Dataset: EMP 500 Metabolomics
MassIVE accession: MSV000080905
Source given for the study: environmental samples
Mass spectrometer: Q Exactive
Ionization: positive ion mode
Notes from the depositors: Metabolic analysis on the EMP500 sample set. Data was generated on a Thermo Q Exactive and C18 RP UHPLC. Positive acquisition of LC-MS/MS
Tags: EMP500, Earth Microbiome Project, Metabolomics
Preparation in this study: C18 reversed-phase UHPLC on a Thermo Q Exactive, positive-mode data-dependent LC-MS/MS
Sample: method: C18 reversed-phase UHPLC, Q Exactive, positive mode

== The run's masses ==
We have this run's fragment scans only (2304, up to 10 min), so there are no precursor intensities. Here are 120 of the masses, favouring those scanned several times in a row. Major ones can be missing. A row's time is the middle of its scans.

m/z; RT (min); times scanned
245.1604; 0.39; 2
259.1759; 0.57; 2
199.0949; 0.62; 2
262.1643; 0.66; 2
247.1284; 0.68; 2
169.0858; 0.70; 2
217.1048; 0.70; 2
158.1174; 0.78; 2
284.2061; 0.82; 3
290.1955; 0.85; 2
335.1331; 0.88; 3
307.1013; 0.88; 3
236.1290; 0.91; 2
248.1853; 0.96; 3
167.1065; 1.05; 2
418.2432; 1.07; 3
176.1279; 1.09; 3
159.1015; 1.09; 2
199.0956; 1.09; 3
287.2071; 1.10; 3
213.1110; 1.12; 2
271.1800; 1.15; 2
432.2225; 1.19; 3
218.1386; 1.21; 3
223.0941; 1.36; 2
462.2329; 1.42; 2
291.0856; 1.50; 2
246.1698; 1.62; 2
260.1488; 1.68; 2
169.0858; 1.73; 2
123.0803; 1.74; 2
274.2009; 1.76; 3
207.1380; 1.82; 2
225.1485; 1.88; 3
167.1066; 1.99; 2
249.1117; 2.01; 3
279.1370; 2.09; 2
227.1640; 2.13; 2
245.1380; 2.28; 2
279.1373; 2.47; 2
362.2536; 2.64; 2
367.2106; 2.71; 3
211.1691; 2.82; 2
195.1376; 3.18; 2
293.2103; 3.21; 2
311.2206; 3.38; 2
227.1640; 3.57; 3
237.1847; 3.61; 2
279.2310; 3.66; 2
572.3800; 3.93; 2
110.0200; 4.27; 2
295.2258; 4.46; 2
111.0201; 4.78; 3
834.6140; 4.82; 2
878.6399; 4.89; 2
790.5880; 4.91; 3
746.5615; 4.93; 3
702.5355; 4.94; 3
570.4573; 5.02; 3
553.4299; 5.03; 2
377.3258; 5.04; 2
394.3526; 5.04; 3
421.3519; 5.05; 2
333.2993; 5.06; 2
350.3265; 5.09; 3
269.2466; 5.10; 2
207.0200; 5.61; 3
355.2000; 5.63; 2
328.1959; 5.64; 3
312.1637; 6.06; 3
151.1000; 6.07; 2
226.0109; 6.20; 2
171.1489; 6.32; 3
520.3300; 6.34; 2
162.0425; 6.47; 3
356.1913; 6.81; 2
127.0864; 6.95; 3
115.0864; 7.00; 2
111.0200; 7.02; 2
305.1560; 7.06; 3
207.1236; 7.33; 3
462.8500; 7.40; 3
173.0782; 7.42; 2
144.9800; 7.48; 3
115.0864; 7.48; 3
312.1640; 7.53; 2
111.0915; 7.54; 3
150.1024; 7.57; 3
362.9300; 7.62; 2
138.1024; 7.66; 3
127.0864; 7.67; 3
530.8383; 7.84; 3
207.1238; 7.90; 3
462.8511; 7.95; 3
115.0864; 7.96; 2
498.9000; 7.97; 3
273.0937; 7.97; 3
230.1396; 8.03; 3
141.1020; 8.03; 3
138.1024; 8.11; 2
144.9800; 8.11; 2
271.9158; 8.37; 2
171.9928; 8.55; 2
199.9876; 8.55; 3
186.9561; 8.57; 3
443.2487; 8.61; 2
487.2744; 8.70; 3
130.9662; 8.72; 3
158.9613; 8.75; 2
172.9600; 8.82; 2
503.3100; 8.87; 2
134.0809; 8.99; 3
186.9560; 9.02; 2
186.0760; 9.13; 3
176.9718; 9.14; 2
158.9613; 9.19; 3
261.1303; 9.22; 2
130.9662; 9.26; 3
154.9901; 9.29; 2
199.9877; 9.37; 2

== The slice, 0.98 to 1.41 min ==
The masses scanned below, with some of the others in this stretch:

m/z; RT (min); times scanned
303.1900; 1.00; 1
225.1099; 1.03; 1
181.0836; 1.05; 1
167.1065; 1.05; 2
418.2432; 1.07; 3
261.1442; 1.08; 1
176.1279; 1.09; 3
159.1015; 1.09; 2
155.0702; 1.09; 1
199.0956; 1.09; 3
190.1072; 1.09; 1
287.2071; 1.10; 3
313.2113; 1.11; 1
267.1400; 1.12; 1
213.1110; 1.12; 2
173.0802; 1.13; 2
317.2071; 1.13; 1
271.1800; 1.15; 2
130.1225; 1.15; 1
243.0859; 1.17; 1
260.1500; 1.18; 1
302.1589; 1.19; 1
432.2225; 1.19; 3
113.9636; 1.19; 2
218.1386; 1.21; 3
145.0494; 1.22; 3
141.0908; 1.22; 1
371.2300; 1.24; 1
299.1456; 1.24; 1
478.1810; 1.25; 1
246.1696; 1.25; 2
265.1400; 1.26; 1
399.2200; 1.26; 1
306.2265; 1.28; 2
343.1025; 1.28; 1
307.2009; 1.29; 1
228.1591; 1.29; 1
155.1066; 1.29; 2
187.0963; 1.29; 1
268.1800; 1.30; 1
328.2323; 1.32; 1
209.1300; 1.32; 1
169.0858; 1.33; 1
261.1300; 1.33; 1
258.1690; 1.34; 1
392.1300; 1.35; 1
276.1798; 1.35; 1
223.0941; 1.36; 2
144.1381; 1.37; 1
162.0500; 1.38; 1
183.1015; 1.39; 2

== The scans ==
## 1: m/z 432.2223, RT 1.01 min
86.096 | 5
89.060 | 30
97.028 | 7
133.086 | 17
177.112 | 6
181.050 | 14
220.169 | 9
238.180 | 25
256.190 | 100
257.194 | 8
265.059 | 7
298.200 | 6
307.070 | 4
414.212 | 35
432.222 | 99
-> The ion is C20H34NO9+. Estimated probability 0.93. Class: Organooxygen compounds.
Peaks: m/z 86.096 C5H12N+ | m/z 89.060 C4H9O2+ | m/z 97.028 C5H5O2+ | m/z 133.086 C6H13O3+ | m/z 177.112 C8H17O4+ | m/z 181.050 C9H9O4+ | m/z 220.169 C14H22NO+ | m/z 238.180 C14H24NO2+ (C6H10O7 lost) | m/z 256.190 C14H26NO3+ (C6H8O6 lost) | m/z 298.200 C16H28NO4+ (C4H6O5 lost) | m/z 414.212 C20H32NO8+ (H2O lost) | m/z 432.222 precursor

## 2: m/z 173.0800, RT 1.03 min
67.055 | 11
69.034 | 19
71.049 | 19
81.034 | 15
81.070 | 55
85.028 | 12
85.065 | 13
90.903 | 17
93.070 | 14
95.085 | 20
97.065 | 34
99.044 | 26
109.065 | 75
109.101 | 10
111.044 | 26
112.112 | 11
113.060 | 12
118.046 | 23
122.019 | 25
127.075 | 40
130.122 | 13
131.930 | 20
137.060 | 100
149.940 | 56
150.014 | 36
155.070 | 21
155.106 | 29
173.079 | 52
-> Losses from the precursor: H2O to 155.070, 2 H2O to 137.060, CH2O2 to 127.075, CH2O2 + H2O to 109.065. Small ions: 155.070 C8H11O3+, 127.075 C7H11O2+, 113.060 C6H9O2+, 111.044 C6H7O2+, 109.065 C7H9O+, 99.044 C5H7O2+, 97.065 C6H9O+, 95.085 C7H11+, 93.070 C7H9+, 85.065 C5H9O+, 85.028 C4H5O2+, 81.070 C6H9+, 81.034 C5H5O+, 71.049 C4H7O+, 69.034 C4H5O+, 67.055 C5H7+.

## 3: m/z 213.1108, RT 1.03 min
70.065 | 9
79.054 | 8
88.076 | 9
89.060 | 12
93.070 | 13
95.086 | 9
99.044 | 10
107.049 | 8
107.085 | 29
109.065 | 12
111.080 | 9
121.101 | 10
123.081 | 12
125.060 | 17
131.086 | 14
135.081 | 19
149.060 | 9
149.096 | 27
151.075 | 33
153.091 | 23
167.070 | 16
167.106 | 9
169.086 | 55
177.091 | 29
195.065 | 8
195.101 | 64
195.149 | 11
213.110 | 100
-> Losses from the precursor: H2O to 195.101, 2 H2O to 177.091, C2H4O2 to 153.091, CH2O2 + H2O to 149.096. Small ions: 149.096 C10H13O+, 135.081 C9H11O+, 125.060 C7H9O2+, 123.081 C8H11O+, 121.101 C9H13+, 111.080 C7H11O+, 109.065 C7H9O+, 107.085 C8H11+, 99.044 C5H7O2+, 95.086 C7H11+, 93.070 C7H9+, 89.060 C4H9O2+, 88.076 C4H10NO+, 79.054 C6H7+, 70.065 C4H8N+.

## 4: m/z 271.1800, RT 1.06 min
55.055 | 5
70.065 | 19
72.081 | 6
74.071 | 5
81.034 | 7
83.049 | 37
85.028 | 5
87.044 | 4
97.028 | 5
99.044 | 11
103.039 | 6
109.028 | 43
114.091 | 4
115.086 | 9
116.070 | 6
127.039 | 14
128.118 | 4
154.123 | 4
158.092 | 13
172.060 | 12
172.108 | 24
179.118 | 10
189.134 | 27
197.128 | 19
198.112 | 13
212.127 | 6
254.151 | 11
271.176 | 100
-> Small ions: 154.123 C9H16NO+, 115.086 C5H11N2O+, 114.091 C6H12NO+, 83.049 C5H7O+, 81.034 C5H5O+, 72.081 C4H10N+, 70.065 C4H8N+, 55.055 C4H7+.

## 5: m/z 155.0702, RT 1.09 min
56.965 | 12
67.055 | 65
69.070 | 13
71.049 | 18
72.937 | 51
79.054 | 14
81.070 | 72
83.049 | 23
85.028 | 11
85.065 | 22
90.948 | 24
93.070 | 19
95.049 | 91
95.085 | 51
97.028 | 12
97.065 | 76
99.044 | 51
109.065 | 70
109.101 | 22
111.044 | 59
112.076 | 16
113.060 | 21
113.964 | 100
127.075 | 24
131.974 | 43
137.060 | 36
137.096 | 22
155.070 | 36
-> The ion is C8H11O3+. Estimated probability 1.00.
Peaks: m/z 67.055 C5H7+ (C3H4O3 lost) | m/z 69.070 C5H9+ (C3H2O3 lost) | m/z 71.049 C4H7O+ (C4H4O2 lost) | m/z 79.054 C6H7+ (C2H4O3 lost) | m/z 81.070 C6H9+ (C2H2O3 lost) | m/z 83.049 C5H7O+ (C3H4O2 lost) | m/z 85.028 C4H5O2+ (C4H6O lost) | m/z 85.065 C5H9O+ (C3H2O2 lost) | m/z 93.070 C7H9+ (CH2O3 lost) | m/z 95.049 C6H7O+ (C2H4O2 lost) | m/z 97.028 C5H5O2+ (C3H6O lost) | m/z 97.065 C6H9O+ (C2H2O2 lost) | m/z 99.044 C5H7O2+ (C3H4O lost) | m/z 109.065 C7H9O+ (CH2O2 lost) | m/z 111.044 C6H7O2+ (C2H4O lost) | m/z 113.060 C6H9O2+ (C2H2O lost) | m/z 127.075 C7H11O2+ (CO lost) | m/z 137.060 C8H9O2+ (H2O lost) | m/z 155.070 precursor

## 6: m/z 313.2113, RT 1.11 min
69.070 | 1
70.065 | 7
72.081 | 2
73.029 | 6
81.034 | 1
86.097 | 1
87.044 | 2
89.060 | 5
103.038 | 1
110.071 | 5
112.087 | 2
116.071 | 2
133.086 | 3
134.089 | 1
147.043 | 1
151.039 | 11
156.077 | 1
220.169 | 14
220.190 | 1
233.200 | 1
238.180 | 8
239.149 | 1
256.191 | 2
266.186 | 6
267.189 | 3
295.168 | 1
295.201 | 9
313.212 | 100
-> Best ion formula, uncertain: C16H29N2O4+. Estimated probability 0.83.
Peaks: m/z 69.070 C5H9+ | m/z 70.065 C4H8N+ | m/z 72.081 C4H10N+ | m/z 73.029 C3H5O2+ | m/z 81.034 C5H5O+ | m/z 86.097 C5H12N+ | m/z 87.044 C4H7O2+ | m/z 103.038 C4H7O3+ | m/z 116.071 C5H10NO2+ (C11H19NO2 lost) | m/z 147.043 C9H7O2+ | m/z 151.039 C8H7O3+ | m/z 220.169 C14H22NO+ (C2H7NO3 lost) | m/z 220.190 C11H26NO3+ (C5H3NO lost) | m/z 233.200 C15H25N2+ (CH4O4 lost) | m/z 238.180 C14H24NO2+ (C2H5NO2 lost) | m/z 256.191 C14H26NO3+ (C2H3NO lost) | m/z 295.201 C16H27N2O3+ (H2O lost) | m/z 313.212 precursor

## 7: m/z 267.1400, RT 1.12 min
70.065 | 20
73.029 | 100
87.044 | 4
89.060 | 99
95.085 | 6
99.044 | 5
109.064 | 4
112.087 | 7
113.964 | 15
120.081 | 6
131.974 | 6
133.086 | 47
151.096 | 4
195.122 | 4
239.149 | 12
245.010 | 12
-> Small ions: 112.087 C5H10N3+, 95.085 C7H11+, 89.060 C4H9O2+, 73.029 C3H5O2+.

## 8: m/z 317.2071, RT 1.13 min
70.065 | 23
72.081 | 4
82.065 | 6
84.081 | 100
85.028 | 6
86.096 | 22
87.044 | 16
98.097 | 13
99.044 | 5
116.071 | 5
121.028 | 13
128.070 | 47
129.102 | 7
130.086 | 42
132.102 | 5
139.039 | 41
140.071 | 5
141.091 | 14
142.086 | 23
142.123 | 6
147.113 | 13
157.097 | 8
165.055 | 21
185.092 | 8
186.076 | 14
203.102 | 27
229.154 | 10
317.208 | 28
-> Likely formula C15H28N2O5 ([M+H]+, ion C15H29N2O5+). Estimated probability 0.80. Class: Carboxylic acids and derivatives.
Peaks: m/z 70.065 C4H8N+ | m/z 72.081 C4H10N+ | m/z 82.065 C5H8N+ | m/z 84.081 C5H10N+ | m/z 85.028 C4H5O2+ | m/z 86.096 C5H12N+ | m/z 87.044 C4H7O2+ | m/z 98.097 C6H12N+ | m/z 99.044 C5H7O2+ | m/z 116.071 C5H10NO2+ | m/z 121.028 C7H5O2+ | m/z 128.070 C6H10NO2+ (C9H19NO3 lost) | m/z 129.102 C6H13N2O+ (C9H16O4 lost) | m/z 130.086 C6H12NO2+ (C9H17NO3 lost) | m/z 132.102 C6H14NO2+ (C9H15NO3 lost) | m/z 139.039 C7H7O3+ | m/z 140.071 C7H10NO2+ (C8H19NO3 lost) | m/z 141.091 C8H13O2+ (C7H16N2O3 lost) | m/z 142.086 C7H12NO2+ (C8H17NO3 lost) | m/z 142.123 C8H16NO+ (C7H13NO4 lost) | m/z 147.113 C6H15N2O2+ (C9H14O3 lost) | m/z 157.097 C7H13N2O2+ (C8H16O3 lost) | m/z 165.055 C9H9O3+ | m/z 185.092 C8H13N2O3+ (C7H16O2 lost) | m/z 186.076 C8H12NO4+ (C7H17NO lost) | m/z 203.102 C8H15N2O4+ (C7H14O lost) | m/z 229.154 C11H21N2O3+ (C4H8O2 lost) | m/z 317.208 precursor

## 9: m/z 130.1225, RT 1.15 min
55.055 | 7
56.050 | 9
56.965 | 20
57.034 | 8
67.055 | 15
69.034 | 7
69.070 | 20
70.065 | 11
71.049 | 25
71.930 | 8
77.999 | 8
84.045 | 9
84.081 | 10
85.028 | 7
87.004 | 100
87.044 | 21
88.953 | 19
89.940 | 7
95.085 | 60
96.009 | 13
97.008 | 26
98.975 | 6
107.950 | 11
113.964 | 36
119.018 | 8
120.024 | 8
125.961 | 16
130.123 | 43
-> Likely formula C7H15NO ([M+H]+, ion C7H16NO+). Much of the strong signal is not assigned to this ion.

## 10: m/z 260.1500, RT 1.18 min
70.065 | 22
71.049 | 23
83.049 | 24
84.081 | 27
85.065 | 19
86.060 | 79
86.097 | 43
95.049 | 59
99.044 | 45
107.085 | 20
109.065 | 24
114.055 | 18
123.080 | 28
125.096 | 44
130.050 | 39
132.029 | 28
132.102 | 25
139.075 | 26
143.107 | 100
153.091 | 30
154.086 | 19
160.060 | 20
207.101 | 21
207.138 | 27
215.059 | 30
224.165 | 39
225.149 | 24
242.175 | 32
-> Best ion formula, uncertain: C12H22NO5+. Estimated probability 0.86.
Peaks: m/z 71.049 C4H7O+ (C8H15NO4 lost) | m/z 83.049 C5H7O+ (C7H15NO4 lost) | m/z 85.065 C5H9O+ (C7H13NO4 lost) | m/z 95.049 C6H7O+ (C6H15NO4 lost) | m/z 99.044 C5H7O2+ (C7H15NO3 lost) | m/z 107.085 C8H11+ (C4H11NO5 lost) | m/z 109.065 C7H9O+ (C5H13NO4 lost) | m/z 123.080 C8H11O+ (C4H11NO4 lost) | m/z 125.096 C8H13O+ (C4H9NO4 lost) | m/z 139.075 C8H11O2+ (C4H11NO3 lost) | m/z 143.107 C8H15O2+ (C4H7NO3 lost) | m/z 153.091 C9H13O2+ (C3H9NO3 lost) | m/z 154.086 C8H12NO2+ (C4H10O3 lost) | m/z 160.060 C6H10NO4+ (C6H12O lost) | m/z 207.101 C12H15O3+ (2 H2O + NH3 lost)

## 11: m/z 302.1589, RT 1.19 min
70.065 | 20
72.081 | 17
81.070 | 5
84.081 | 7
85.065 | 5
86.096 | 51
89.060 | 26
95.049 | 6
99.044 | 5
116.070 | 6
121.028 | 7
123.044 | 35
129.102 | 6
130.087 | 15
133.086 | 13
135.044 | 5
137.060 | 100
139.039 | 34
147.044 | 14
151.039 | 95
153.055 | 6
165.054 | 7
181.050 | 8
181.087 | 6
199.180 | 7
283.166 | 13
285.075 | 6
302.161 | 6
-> Likely formula C14H23NO6 ([M+H]+, ion C14H24NO6+). This scan alone may not settle the call. Estimated probability 0.74.
Peaks: m/z 70.065 C4H8N+ | m/z 72.081 C4H10N+ | m/z 81.070 C6H9+ | m/z 84.081 C5H10N+ | m/z 85.065 C5H9O+ | m/z 86.096 C5H12N+ | m/z 89.060 C4H9O2+ | m/z 95.049 C6H7O+ | m/z 99.044 C5H7O2+ | m/z 116.070 C5H10NO2+ (C9H14O4 lost) | m/z 121.028 C7H5O2+ | m/z 123.044 C7H7O2+ (C7H17NO4 lost) | m/z 130.087 C6H12NO2+ (C8H12O4 lost) | m/z 133.086 C6H13O3+ (C8H11NO3 lost) | m/z 135.044 C8H7O2+ | m/z 137.060 C8H9O2+ (C6H15NO4 lost) | m/z 139.039 C7H7O3+ (C7H17NO3 lost) | m/z 147.044 C9H7O2+ | m/z 151.039 C8H7O3+ | m/z 153.055 C8H9O3+ (C6H15NO3 lost) | m/z 165.054 C9H9O3+ | m/z 181.087 C10H13O3+ (C4H11NO3 lost) | m/z 302.161 precursor

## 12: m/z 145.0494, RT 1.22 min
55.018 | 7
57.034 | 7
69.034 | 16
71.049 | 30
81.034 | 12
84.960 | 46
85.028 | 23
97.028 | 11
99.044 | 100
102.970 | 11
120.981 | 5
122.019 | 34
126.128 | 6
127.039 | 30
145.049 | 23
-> Best ion formula, uncertain: C6H9O4+. Estimated probability 0.88.
Peaks: m/z 55.018 C3H3O+ (C3H6O3 lost) | m/z 57.034 C3H5O+ (C3H4O3 lost) | m/z 69.034 C4H5O+ (C2H4O3 lost) | m/z 71.049 C4H7O+ (C2H2O3 lost) | m/z 81.034 C5H5O+ (CH2O2 + H2O lost) | m/z 85.028 C4H5O2+ (C2H4O2 lost) | m/z 97.028 C5H5O2+ (CH4O2 lost) | m/z 99.044 C5H7O2+ (CH2O2 lost) | m/z 127.039 C6H7O3+ (H2O lost) | m/z 145.049 precursor

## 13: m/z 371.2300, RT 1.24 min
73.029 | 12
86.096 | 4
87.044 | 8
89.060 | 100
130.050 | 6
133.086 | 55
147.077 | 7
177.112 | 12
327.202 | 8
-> [M+H]+ of C16H34O9; probably Octaethylene glycol, OCCOCCOCCOCCOCCOCCOCCOCCO or a near isomer. Estimated probability 0.76.
Structure candidates for C16H34O9 [M+H]+, most likely first: 0.45 Octaethylene glycol, OCCOCCOCCOCCOCCOCCOCCOCCO | 0.55 none of these
Peaks: m/z 73.029 C3H5O2+ | m/z 87.044 C4H7O2+ | m/z 89.060 C4H9O2+ | m/z 133.086 C6H13O3+ | m/z 177.112 C8H17O4+ (C8H18O5 lost) | m/z 327.202 C14H31O8+ (C2H4O lost)

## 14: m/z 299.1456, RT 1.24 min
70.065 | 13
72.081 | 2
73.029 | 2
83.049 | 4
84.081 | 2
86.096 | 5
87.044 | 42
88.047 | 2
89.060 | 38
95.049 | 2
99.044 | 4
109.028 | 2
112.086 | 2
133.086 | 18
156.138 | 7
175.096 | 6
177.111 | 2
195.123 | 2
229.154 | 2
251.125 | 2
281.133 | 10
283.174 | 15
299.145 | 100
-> Tentative formulas, best first: C10H23N2O8+, score 0.51. If right, neutral C10H22N2O8, [M+H]+. Assuming C10H23N2O8+: fragment formulas: 281.133 C10H21N2O7+, 251.125 C9H19N2O6+, 195.123 C8H19O5+, 177.111 C8H17O4+, 175.096 C8H15O4+, 156.138 C9H18NO+, 133.086 C6H13O3+, 109.028 C6H5O2+, 99.044 C5H7O2+, 95.049 C6H7O+, 89.060 C4H9O2+, 87.044 C4H7O2+, 86.096 C5H12N+, 84.081 C5H10N+, 83.049 C5H7O+, 73.029 C3H5O2+, 72.081 C4H10N+, 70.065 C4H8N+.

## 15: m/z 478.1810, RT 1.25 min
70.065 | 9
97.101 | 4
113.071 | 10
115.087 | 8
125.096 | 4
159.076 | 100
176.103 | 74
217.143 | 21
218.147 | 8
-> Small ions: 159.076 C6H11N2O3+, 115.087 C5H11N2O+, 113.071 C5H9N2O+, 70.065 C4H8N+. Tentative formulas, best first: C22H28N3O9+, score 0.49.

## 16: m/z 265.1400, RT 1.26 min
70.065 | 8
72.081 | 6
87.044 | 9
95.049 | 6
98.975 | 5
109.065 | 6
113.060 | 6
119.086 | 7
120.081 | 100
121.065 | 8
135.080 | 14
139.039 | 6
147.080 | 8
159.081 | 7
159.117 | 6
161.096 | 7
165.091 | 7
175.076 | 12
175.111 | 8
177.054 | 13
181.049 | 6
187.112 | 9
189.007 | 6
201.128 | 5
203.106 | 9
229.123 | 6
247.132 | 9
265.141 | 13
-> Small ions: 113.060 C6H9O2+, 109.065 C7H9O+, 95.049 C6H7O+, 87.044 C4H7O2+, 72.081 C4H10N+, 70.065 C4H8N+. Tentative formulas, best first: C10H21N2O6+, score 0.12.

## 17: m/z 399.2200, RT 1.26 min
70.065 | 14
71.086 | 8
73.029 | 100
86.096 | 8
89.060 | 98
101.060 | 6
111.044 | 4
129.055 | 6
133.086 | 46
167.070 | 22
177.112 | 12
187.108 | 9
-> Small ions: 133.086 C6H13O3+, 129.055 C6H9O3+, 101.060 C5H9O2+, 89.060 C4H9O2+, 86.096 C5H12N+, 73.029 C3H5O2+, 71.086 C5H11+, 70.065 C4H8N+.

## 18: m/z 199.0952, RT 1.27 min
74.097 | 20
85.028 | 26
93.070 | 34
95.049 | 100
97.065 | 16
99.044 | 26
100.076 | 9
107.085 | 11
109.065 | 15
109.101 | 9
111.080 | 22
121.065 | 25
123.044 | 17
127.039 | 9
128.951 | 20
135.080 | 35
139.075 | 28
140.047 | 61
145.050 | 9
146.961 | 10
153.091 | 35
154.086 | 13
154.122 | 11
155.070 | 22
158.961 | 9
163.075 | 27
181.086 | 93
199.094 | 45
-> Likely formula C10H14O4 ([M+H]+, ion C10H15O4+). This scan alone may not settle the call. Estimated probability 0.71.
Peaks: m/z 85.028 C4H5O2+ (C6H10O2 lost) | m/z 93.070 C7H9+ (C3H6O4 lost) | m/z 95.049 C6H7O+ (C4H8O3 lost) | m/z 97.065 C6H9O+ (C4H6O3 lost) | m/z 99.044 C5H7O2+ (C5H8O2 lost) | m/z 107.085 C8H11+ (C2H4O4 lost) | m/z 109.065 C7H9O+ (C3H6O3 lost) | m/z 109.101 C8H13+ (C2H2O4 lost) | m/z 111.080 C7H11O+ (C3H4O3 lost) | m/z 121.065 C8H9O+ (C2H6O3 lost) | m/z 123.044 C7H7O2+ (C3H8O2 lost) | m/z 127.039 C6H7O3+ (C4H8O lost) | m/z 135.080 C9H11O+ (CH2O2 + H2O lost) | m/z 139.075 C8H11O2+ (C2H4O2 lost) | m/z 140.047 C7H8O3+• | m/z 145.050 C6H9O4+ (C4H6 lost) | m/z 153.091 C9H13O2+ (CH2O2 lost) | m/z 155.070 C8H11O3+ (C2H4O lost) | m/z 163.075 C10H11O2+ (2 H2O lost) | m/z 181.086 C10H13O3+ (H2O lost) | m/z 199.094 precursor

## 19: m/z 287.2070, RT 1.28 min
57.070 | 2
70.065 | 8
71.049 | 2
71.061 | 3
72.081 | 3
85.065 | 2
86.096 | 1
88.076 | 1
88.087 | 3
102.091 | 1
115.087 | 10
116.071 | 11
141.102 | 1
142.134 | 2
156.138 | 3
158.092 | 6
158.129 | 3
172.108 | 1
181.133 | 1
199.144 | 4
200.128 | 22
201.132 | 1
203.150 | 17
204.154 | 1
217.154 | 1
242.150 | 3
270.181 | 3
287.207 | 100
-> Level 3: related to the [M+H]+ ion of Arg-C5:0, CCCCC(=O)NC(CCCNC(=N)N)C(=O)O, with +C2H4 (+28.0313 Da). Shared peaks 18, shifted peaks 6. So [M+H]+ of C13H26N4O3. The scaffold is a hypothesis.
Peaks: m/z 57.070 C4H9+ | m/z 70.065 C4H8N+ | m/z 71.049 C4H7O+ | m/z 72.081 C4H10N+ | m/z 85.065 C5H9O+ | m/z 88.076 C4H10NO+ (C9H17N3O2 lost) | m/z 88.087 C3H10N3+ (C10H17NO3 lost) | m/z 102.091 C5H12NO+ (C8H15N3O2 lost) | m/z 115.087 C5H11N2O+ (C8H16N2O2 lost) | m/z 116.071 C5H10NO2+ (C8H17N3O lost) | m/z 141.102 C7H13N2O+ (C6H14N2O2 lost) | m/z 142.134 C7H16N3+ (C6H11NO3 lost) | m/z 156.138 C9H18NO+ (C4H9N3O2 lost) | m/z 158.092 C6H12N3O2+ (C7H15NO lost) | m/z 158.129 C7H16N3O+ (C6H11NO2 lost) | m/z 181.133 C10H17N2O+ (C3H10N2O2 lost) | m/z 199.144 C10H19N2O2+ (C3H8N2O lost) | m/z 200.128 C10H18NO3+ (C3H9N3 lost) | m/z 203.150 C8H19N4O2+ (C5H8O lost) | m/z 242.150 C11H20N3O3+ (C2H7N lost) | m/z 270.181 C13H24N3O3+ (NH3 lost) | m/z 287.207 precursor

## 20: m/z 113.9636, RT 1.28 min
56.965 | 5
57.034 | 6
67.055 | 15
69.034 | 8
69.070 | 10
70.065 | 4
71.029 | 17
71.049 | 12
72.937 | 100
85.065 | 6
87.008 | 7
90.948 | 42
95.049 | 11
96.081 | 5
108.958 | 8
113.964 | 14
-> Probably not a sample metabolite as such: iron adduct ion, FeC2H4NO+. Estimated probability 0.97.

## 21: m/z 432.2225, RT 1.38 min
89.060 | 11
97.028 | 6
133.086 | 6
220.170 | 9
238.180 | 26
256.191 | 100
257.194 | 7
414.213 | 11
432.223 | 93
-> The ion is C20H34NO9+. Estimated probability 0.93. Class: Organooxygen compounds.
Peaks: m/z 89.060 C4H9O2+ | m/z 97.028 C5H5O2+ | m/z 133.086 C6H13O3+ | m/z 220.170 C14H22NO+ | m/z 238.180 C14H24NO2+ (C6H10O7 lost) | m/z 256.191 C14H26NO3+ (C6H8O6 lost) | m/z 414.213 C20H32NO8+ (H2O lost) | m/z 432.223 precursor

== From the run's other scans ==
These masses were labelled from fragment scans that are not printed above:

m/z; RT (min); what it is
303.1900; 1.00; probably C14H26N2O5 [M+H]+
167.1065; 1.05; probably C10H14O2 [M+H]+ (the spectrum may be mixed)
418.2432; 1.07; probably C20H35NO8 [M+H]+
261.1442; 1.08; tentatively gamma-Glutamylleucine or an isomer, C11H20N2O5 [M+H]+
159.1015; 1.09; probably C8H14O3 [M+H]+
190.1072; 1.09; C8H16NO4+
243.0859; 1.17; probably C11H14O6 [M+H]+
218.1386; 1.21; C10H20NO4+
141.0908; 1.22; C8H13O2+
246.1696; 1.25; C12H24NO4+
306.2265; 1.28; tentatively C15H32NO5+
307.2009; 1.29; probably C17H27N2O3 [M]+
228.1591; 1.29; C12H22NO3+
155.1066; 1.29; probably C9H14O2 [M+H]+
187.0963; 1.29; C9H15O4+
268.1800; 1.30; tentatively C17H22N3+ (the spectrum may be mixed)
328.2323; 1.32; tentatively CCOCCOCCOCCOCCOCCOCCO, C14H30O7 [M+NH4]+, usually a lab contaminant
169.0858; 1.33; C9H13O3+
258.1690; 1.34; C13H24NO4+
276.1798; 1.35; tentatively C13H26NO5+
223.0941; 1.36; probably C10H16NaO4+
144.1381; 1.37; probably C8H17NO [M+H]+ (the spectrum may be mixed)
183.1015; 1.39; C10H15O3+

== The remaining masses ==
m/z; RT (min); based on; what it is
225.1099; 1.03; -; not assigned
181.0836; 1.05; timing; probably [M+Na]+ of the molecule that gives 159.1015 (C8H14O3)
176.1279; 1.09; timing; probably [M+NH4]+ of the molecule that gives 159.1015 (C8H14O3)
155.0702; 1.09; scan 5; C8H11O3+
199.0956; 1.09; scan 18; probably C10H14O4 [M+H]+
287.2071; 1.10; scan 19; probably C13H26N4O3 [M+H]+
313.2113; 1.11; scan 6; tentatively C16H29N2O4+
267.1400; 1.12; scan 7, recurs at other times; not assigned (perhaps background, or a peak's tail)
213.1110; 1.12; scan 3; not assigned
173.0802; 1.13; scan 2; not assigned
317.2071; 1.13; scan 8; probably C15H28N2O5 [M+H]+
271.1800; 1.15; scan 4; not assigned
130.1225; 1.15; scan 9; probably C7H15NO [M+H]+ (the spectrum may be mixed)
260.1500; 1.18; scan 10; tentatively C12H22NO5+
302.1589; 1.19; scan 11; probably C14H23NO6 [M+H]+
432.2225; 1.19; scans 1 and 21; C20H34NO9+
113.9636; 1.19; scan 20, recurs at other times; probably an iron adduct ion (perhaps background, or a peak's tail)
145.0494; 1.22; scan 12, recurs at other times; tentatively C6H9O4+ (perhaps background, or a peak's tail)
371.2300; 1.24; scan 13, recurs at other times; likely Octaethylene glycol or an isomer, C16H34O9 [M+H]+, usually a lab contaminant (perhaps background, or a peak's tail)
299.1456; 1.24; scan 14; not assigned
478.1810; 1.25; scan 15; not assigned
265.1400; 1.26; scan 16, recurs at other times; not assigned (perhaps background, or a peak's tail)
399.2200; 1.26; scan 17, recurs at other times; not assigned (perhaps background, or a peak's tail)
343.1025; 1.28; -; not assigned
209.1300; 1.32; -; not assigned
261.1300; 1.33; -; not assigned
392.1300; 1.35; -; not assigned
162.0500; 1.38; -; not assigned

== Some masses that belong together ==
- At 1.09 min, 3 masses probably come from one molecule, C8H14O3: 159.1015 [M+H]+, 181.0836 [M+Na]+ and 176.1279 [M+NH4]+.